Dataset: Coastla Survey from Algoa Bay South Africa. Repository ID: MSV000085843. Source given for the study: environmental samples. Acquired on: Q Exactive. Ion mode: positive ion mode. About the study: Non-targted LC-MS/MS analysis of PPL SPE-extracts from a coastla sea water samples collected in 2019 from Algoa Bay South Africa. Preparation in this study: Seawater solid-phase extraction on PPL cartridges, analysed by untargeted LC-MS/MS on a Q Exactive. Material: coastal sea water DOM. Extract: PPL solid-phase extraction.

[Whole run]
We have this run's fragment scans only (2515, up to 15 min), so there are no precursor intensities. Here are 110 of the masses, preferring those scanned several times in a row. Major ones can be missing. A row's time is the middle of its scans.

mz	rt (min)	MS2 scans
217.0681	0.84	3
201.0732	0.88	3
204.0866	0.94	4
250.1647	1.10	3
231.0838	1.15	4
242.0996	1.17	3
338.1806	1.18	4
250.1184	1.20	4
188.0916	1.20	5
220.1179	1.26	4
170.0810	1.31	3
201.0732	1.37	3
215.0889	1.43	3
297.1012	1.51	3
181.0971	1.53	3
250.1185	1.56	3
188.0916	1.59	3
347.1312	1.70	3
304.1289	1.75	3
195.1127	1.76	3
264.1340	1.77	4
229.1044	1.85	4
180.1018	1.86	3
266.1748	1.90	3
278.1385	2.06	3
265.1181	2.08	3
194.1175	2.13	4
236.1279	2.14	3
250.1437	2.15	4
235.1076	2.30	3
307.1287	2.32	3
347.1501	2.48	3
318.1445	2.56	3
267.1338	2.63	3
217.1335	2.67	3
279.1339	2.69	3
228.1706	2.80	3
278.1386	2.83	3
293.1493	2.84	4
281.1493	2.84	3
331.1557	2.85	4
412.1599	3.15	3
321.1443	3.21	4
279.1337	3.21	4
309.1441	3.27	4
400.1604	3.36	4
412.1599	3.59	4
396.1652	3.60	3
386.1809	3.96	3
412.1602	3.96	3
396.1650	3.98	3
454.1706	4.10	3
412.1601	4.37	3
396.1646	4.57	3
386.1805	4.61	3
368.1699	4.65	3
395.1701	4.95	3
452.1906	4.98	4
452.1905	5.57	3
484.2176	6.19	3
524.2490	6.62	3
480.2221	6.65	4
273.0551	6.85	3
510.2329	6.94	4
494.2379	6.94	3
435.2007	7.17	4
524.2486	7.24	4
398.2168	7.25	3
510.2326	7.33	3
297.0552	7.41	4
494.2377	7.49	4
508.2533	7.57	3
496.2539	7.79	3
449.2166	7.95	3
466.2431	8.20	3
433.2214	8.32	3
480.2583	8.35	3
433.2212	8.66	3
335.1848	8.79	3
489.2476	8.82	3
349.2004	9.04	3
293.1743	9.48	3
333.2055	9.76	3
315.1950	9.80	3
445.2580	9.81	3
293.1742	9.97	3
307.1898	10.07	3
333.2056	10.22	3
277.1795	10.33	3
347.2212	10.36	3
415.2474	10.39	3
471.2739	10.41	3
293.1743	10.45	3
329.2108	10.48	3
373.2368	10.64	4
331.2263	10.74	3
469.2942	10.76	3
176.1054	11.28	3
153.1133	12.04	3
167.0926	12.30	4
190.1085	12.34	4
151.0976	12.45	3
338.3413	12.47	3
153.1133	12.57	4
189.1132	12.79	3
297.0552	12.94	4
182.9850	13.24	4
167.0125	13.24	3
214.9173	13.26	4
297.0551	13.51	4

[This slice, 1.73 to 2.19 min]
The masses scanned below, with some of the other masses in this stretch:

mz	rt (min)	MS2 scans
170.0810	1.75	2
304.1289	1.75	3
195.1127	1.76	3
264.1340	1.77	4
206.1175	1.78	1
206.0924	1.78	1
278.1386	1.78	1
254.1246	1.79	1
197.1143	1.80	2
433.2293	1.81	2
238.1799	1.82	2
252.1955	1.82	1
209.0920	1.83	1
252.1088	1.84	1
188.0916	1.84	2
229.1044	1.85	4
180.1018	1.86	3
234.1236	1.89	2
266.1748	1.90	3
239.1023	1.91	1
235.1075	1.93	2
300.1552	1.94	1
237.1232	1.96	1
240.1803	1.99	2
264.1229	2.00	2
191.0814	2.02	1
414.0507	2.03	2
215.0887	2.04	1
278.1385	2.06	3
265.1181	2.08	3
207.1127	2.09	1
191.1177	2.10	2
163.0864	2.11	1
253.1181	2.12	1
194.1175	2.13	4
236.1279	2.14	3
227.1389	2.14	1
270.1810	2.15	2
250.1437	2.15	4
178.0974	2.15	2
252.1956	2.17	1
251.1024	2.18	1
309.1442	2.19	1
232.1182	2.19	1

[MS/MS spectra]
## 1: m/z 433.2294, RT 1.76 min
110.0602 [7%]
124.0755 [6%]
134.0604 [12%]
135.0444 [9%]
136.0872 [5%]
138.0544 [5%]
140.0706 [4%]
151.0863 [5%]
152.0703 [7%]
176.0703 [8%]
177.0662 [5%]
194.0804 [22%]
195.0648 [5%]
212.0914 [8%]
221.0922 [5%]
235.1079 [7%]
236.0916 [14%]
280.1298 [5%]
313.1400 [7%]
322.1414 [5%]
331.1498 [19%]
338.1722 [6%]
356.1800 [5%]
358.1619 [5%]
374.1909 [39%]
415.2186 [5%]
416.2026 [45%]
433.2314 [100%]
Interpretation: Fragments with one fitting formula: 140.0706 C7H10NO2+, 136.0872 C7H10N3+, 110.0602 C6H8NO+. Formula: undetermined. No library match.

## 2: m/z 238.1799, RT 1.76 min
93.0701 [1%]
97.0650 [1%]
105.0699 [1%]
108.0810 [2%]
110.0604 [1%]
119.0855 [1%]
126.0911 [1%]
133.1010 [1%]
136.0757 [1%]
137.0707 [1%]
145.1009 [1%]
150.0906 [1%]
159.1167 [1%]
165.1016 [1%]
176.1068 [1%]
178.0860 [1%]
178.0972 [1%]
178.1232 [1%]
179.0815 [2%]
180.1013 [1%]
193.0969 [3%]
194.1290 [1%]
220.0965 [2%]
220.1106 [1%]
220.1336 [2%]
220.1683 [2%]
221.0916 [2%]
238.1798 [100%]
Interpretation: Best ion formula, uncertain: C14H24NO2+.

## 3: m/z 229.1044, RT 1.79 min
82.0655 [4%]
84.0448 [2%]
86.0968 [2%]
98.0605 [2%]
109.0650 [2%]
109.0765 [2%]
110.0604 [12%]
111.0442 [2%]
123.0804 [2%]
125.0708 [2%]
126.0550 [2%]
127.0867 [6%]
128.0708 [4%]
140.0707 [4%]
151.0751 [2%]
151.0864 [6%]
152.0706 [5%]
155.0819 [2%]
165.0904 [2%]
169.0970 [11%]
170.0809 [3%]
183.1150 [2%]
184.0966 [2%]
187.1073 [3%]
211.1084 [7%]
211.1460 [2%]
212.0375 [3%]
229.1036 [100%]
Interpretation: Fragments with one fitting formula: 155.0819 C7H11N2O2+, 127.0867 C6H11N2O+, 110.0604 C6H8NO+, 86.0968 C5H12N+, 84.0448 C4H6NO+, 82.0655 C5H8N+. Formula: undetermined. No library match.

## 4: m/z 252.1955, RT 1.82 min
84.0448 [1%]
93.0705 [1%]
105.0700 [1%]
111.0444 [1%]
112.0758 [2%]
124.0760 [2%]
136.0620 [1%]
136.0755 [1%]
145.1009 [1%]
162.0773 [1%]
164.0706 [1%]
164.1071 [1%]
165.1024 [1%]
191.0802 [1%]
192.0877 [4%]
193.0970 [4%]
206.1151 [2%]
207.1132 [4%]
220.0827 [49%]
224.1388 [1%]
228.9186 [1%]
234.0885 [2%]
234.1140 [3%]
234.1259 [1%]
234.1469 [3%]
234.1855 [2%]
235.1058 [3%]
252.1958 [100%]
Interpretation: Best ion formula, uncertain: C15H26NO2+.

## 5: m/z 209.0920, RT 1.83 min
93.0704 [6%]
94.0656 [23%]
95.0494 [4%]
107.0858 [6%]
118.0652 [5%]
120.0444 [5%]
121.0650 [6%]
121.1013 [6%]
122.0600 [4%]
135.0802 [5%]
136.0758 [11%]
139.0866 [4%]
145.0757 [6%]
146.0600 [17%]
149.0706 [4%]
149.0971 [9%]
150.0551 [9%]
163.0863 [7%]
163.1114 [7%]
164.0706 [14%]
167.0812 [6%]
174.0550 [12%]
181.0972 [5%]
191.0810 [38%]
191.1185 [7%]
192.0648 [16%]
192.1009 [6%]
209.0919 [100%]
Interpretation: [M+H]+ of C10H12N2O3: Kynurenine, Nc1ccccc1C(=O)CC(N)C(=O)O.
Peak assignments:
  93.0704: C7H9+
  94.0656: C6H8N+ (*c1ccccc1N)
  95.0494: C6H7O+
  107.0858: C8H11+
  118.0652: C8H8N+
  120.0444: C7H6NO+ (*C(=O)c1ccccc1N)
  121.0650: C8H9O+
  122.0600: C7H8NO+ (*C(=O)c1ccccc1N)
  136.0758: C8H10NO+ (*CC(=O)c1ccccc1N)
  139.0866: C7H11N2O+
  145.0757: C9H9N2+
  146.0600: C9H8NO+
  149.0706: C8H9N2O+
  150.0551: C8H8NO2+
  163.0863: C9H11N2O+
  164.0706: C9H10NO2+
  167.0812: C8H11N2O2+
  174.0550: C10H8NO2+
  181.0972: C9H13N2O2+
  191.0810: C10H11N2O2+
  209.0919: C10H13N2O3+ precursor
Chance of each structure for C10H12N2O3 [M+H]+:
  Kynurenine, Nc1ccccc1C(=O)CC(N)C(=O)O: 97%
  something else: 3%

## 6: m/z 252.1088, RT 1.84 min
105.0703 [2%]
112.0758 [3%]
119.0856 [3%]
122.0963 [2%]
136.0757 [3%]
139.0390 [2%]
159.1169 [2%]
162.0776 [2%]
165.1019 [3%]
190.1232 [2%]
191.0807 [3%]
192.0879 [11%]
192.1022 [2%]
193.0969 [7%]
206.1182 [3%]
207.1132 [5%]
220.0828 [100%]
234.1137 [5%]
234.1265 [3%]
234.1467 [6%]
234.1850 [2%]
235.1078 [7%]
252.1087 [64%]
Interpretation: Composition C10H14N5O3+; not identified further.
Peak assignments:
  192.0879: C8H10N5O+
  220.0828: C9H10N5O2+
  252.1087: C10H14N5O3+ precursor

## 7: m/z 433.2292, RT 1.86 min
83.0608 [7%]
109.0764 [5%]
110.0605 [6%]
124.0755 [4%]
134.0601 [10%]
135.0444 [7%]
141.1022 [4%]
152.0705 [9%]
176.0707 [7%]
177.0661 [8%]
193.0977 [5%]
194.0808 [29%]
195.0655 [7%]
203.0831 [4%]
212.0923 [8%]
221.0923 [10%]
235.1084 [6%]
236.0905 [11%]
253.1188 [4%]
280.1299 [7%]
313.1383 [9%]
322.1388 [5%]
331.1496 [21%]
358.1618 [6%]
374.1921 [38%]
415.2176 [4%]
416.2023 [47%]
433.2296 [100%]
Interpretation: Ranked ion formulas (unconfirmed): C18H33N4O8+ 0.88. Top candidate: [M+H]+ of C18H32N4O8. Assuming C18H33N4O8+: fragment formulas: 416.2023 C18H30N3O8+, 374.1921 C16H28N3O7+, 358.1618 C15H24N3O7+, 331.1496 C14H23N2O7+, 253.1188 C12H17N2O4+, 235.1084 C12H15N2O3+, 221.0923 C11H13N2O3+, 212.0923 C10H14NO4+, 195.0655 C10H11O4+, 194.0808 C10H12NO3+, 193.0977 C10H13N2O2+, 177.0661 C9H9N2O2+, 176.0707 C10H10NO2+, 152.0705 C8H10NO2+, 141.1022 C7H13N2O+, 135.0444 C8H7O2+, 134.0601 C8H8NO+, 124.0755 C7H10NO+, 110.0605 C6H8NO+, 109.0764 C6H9N2+, 83.0608 C4H7N2+. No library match.

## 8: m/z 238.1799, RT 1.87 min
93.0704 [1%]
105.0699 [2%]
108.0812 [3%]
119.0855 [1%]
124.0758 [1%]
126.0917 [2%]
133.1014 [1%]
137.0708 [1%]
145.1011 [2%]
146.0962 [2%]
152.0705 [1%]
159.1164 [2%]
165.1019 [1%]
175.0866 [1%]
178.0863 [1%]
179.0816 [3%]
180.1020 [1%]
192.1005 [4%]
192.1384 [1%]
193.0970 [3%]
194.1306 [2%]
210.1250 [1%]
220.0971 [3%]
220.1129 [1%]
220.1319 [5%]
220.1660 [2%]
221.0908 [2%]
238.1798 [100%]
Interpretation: Best ion formula, uncertain: C14H24NO2+.

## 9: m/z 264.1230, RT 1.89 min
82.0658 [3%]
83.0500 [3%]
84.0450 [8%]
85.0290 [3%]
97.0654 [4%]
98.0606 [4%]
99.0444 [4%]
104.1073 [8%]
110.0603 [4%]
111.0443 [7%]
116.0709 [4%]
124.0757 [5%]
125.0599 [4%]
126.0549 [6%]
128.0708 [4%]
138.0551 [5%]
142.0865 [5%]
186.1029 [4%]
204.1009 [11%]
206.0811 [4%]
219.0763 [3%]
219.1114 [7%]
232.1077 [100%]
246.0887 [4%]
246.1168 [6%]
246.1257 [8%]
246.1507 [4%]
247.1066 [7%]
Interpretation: Fragments with one fitting formula: 126.0549 C6H8NO2+, 124.0757 C7H10NO+, 111.0443 C6H7O2+, 84.0450 C4H6NO+. Formula: undetermined. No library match.

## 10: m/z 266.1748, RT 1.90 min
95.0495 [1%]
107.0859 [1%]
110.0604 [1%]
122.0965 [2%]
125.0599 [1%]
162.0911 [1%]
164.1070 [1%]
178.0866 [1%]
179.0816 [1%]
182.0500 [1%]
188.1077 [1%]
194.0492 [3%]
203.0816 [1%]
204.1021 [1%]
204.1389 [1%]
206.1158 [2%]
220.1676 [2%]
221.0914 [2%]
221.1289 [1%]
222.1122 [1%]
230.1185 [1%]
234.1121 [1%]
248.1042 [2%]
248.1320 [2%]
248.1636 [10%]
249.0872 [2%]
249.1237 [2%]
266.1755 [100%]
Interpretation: Composition C15H24NO3+; not identified further.

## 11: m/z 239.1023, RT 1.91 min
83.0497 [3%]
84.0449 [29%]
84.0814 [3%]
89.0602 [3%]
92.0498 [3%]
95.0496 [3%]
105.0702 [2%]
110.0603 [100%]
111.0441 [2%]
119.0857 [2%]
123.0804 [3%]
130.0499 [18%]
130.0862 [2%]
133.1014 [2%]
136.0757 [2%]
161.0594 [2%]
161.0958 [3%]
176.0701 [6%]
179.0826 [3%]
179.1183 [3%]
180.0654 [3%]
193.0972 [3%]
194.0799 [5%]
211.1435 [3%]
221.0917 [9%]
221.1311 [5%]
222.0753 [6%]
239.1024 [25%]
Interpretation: [M+H]+ of C11H14N2O4; a weak lead is 2-amino-5-(2-hydroxyanilino)-5-oxopentanoic acid, NC(CCC(=O)Nc1ccccc1O)C(=O)O or something close to it. Likely class: Carboxylic acids and derivatives.
Peak assignments:
  84.0449: C4H6NO+
  110.0603: C6H8NO+
  130.0499: C5H8NO3+
  176.0701: C10H10NO2+
  221.0917: C11H13N2O3+
  239.1024: C11H15N2O4+ precursor
Chance of each structure for C11H14N2O4 [M+H]+:
  2-amino-5-(2-hydroxyanilino)-5-oxopentanoic acid, NC(CCC(=O)Nc1ccccc1O)C(=O)O: 40%
  gamma-Glutaminyl-4-hydroxybenzene, NC(CCC(=O)Nc1ccc(O)cc1)C(=O)O: 3%
  something else: 57%

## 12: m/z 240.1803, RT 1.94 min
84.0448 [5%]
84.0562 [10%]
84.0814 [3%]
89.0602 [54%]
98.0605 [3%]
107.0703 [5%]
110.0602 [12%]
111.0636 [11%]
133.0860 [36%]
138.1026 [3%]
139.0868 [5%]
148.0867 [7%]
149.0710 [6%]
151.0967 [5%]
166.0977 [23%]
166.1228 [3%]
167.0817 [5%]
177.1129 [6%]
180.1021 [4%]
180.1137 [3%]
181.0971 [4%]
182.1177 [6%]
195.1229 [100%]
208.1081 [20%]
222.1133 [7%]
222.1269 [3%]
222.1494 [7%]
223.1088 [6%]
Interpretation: Best ion formula, uncertain: C10H26NO5+.
Peak assignments:
  89.0602: C4H9O2+
  107.0703: C4H11O3+
  151.0967: C6H15O4+
  177.1129: C8H17O4+
  195.1229: C8H19O5+

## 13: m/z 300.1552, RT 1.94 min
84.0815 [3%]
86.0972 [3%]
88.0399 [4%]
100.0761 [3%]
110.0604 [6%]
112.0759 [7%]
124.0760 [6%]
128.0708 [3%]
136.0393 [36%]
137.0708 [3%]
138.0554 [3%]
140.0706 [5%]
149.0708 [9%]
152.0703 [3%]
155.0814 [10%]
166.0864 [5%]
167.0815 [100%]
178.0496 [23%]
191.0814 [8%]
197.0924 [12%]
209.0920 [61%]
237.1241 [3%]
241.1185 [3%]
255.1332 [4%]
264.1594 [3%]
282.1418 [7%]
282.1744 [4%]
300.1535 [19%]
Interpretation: Best ion formula, uncertain: C13H22N3O5+.
Peak assignments:
  88.0399: C3H6NO2+
  110.0604: C6H8NO+
  112.0759: C6H10NO+
  124.0760: C7H10NO+
  136.0393: C7H6NO2+
  140.0706: C7H10NO2+
  149.0708: C8H9N2O+
  155.0814: C7H11N2O2+
  166.0864: C9H12NO2+
  167.0815: C8H11N2O2+
  191.0814: C10H11N2O2+
  197.0924: C9H13N2O3+
  209.0920: C10H13N2O3+
  300.1535: C13H22N3O5+ precursor

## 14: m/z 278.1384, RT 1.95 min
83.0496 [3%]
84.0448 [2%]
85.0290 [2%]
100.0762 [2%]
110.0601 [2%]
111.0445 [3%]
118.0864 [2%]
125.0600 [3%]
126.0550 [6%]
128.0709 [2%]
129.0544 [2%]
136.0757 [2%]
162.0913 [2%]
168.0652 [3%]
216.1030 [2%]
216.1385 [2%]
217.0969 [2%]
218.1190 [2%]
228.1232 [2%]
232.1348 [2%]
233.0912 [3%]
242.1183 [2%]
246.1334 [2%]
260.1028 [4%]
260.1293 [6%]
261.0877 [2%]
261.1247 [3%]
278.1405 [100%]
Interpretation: Composition C15H20NO4+; not identified further.
Peak assignments:
  83.0496: C5H7O+
  84.0448: C4H6NO+
  85.0290: C4H5O2+
  100.0762: C5H10NO+
  110.0601: C6H8NO+
  111.0445: C6H7O2+
  118.0864: C5H12NO2+
  125.0600: C7H9O2+
  126.0550: C6H8NO2+
  128.0709: C6H10NO2+
  129.0544: C6H9O3+
  136.0757: C8H10NO+
  162.0913: C10H12NO+
  168.0652: C8H10NO3+
  216.1030: C13H14NO2+
  216.1385: C14H18NO+
  218.1190: C13H16NO2+
  228.1232: C11H18NO4+
  242.1183: C15H16NO2+
  260.1293: C15H18NO3+
  278.1405: C15H20NO4+ precursor

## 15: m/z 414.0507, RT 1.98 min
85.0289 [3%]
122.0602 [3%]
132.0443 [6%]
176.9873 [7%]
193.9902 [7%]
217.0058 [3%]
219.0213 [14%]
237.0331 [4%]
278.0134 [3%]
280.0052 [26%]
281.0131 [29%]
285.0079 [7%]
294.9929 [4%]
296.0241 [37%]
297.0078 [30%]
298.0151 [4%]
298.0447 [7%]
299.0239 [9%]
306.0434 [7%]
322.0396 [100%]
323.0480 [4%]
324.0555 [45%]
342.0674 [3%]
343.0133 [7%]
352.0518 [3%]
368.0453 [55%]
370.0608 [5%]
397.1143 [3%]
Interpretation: Ranked ion formulas (unconfirmed): C18H18Cl2NO6+ 0.32. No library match.

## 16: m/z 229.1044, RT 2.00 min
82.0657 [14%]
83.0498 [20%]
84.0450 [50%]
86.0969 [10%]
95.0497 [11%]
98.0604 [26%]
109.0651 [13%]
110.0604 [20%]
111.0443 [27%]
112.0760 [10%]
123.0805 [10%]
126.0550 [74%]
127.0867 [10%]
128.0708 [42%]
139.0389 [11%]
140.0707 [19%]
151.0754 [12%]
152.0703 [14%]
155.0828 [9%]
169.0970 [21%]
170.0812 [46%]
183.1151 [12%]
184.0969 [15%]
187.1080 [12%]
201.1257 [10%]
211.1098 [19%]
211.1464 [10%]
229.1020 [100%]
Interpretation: Fragments with one fitting formula: 127.0867 C6H11N2O+, 112.0760 C6H10NO+, 110.0604 C6H8NO+, 98.0604 C5H8NO+. Formula: undetermined. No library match.

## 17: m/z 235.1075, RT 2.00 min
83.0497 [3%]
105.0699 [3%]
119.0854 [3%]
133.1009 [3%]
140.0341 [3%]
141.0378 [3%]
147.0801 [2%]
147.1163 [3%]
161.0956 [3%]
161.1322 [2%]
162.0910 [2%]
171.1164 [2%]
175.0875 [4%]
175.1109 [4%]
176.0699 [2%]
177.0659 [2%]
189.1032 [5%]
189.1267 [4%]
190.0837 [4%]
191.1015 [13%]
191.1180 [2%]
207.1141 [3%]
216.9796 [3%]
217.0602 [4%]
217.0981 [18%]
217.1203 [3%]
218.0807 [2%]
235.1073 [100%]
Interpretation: Ion C12H15N2O3+, likely [M+H]+ of C12H14N2O3; structure open.
Peak assignments:
  83.0497: C5H7O+
  105.0699: C8H9+
  119.0854: C9H11+
  140.0341: C6H6NO3+
  147.0801: C10H11O+
  147.1163: C11H15+
  162.0910: C10H12NO+
  175.0875: C10H11N2O+
  177.0659: C9H9N2O2+
  189.1032: C11H13N2O+
  191.1180: C11H15N2O+
  207.1141: C11H15N2O2+
  217.0981: C12H13N2O2+
  218.0807: C12H12NO3+
  235.1073: C12H15N2O3+ precursor

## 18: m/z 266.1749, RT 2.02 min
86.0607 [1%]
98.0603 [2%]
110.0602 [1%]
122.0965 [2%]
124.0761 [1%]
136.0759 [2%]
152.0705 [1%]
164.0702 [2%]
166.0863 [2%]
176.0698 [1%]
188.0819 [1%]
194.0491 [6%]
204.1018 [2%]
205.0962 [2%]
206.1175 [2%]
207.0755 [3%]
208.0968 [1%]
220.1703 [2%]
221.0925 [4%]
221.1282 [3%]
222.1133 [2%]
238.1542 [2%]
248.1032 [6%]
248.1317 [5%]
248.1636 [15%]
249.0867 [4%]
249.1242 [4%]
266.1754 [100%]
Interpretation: Composition C15H24NO3+; not identified further.

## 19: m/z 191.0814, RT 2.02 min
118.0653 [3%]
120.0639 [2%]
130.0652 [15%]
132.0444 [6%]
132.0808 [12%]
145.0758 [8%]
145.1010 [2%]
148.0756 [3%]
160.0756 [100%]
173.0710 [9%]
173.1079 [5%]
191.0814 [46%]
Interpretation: Composition C10H11N2O2+; not identified further.

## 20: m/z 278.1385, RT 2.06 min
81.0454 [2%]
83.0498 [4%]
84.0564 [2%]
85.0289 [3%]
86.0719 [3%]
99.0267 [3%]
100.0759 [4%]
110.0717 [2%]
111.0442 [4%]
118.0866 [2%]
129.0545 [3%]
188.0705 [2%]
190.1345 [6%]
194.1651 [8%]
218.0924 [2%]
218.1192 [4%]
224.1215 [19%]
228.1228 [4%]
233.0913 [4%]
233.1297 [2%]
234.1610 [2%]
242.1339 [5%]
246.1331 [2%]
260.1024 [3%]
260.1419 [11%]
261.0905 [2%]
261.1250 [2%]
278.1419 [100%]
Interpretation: Precursor loses C2H4O2 to 218.1192. Fragments with one fitting formula: 118.0866 C5H12NO2+, 111.0442 C6H7O2+, 110.0717 C5H8N3+, 100.0759 C5H10NO+, 85.0289 C4H5O2+, 83.0498 C5H7O+, 81.0454 C4H5N2+. Formula: undetermined. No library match.

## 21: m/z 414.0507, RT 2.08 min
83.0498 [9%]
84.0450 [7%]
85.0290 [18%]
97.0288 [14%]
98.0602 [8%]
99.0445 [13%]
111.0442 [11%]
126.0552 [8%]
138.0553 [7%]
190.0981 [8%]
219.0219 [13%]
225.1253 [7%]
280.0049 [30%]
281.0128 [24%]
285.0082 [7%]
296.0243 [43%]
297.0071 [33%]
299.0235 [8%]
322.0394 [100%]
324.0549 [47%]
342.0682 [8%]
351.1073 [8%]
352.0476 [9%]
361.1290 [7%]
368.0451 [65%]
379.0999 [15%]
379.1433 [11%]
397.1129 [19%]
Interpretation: Fragments with one fitting formula: 138.0553 C7H8NO2+, 126.0552 C6H8NO2+, 111.0442 C6H7O2+, 99.0445 C5H7O2+, 98.0602 C5H8NO+, 97.0288 C5H5O2+, 85.0290 C4H5O2+, 84.0450 C4H6NO+, 83.0498 C5H7O+. Formula: undetermined. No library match.

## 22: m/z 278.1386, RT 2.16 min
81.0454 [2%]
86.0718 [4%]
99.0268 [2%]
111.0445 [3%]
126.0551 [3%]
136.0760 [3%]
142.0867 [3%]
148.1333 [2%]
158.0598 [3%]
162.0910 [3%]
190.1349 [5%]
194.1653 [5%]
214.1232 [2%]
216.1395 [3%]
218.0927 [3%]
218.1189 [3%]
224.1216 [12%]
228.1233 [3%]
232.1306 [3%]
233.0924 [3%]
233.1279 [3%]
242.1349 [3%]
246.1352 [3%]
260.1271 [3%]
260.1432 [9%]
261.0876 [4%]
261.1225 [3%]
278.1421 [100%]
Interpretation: Precursor loses C2H4O2 to 218.1189, CH2O2 + H2O to 214.1232. Fragments with one fitting formula: 142.0867 C7H12NO2+, 136.0760 C8H10NO+, 126.0551 C6H8NO2+, 111.0445 C6H7O2+, 86.0718 C3H8N3+, 81.0454 C4H5N2+. Formula: undetermined. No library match.

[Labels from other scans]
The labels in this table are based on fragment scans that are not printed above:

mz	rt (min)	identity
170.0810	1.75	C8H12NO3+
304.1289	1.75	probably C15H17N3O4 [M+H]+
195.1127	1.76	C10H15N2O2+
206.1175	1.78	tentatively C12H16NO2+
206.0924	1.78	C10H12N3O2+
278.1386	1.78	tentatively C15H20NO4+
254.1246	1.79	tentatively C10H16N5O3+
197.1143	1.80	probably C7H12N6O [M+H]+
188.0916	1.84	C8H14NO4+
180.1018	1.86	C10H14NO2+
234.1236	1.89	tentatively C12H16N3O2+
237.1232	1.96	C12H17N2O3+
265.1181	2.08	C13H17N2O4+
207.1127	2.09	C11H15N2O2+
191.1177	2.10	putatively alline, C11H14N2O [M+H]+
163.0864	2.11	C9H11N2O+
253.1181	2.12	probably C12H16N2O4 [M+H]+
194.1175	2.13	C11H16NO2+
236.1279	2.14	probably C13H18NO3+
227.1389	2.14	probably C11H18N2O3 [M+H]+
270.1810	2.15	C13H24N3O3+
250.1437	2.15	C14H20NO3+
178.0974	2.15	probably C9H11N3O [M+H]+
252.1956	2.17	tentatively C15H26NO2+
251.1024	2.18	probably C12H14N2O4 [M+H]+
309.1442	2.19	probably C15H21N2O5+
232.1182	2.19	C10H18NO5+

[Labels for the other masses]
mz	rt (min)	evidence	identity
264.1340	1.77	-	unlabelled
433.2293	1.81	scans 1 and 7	unlabelled
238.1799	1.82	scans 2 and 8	tentatively C14H24NO2+
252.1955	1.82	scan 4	tentatively C15H26NO2+
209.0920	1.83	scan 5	Kynurenine, C10H12N2O3 [M+H]+
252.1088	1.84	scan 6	C10H14N5O3+
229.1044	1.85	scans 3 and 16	unlabelled
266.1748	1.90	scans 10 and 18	probably C15H24NO3+
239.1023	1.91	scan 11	tentatively 2-amino-5-(2-hydroxyanilino)-5-oxopentanoic acid or an isomer, C11H14N2O4 [M+H]+
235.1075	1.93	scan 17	probably C12H14N2O3 [M+H]+
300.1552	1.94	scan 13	tentatively C13H22N3O5+
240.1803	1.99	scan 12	tentatively C10H26NO5+
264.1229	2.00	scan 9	unlabelled
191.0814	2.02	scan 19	probably C10H11N2O2+
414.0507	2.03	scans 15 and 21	unlabelled
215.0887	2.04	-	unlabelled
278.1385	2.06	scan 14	C15H20NO4+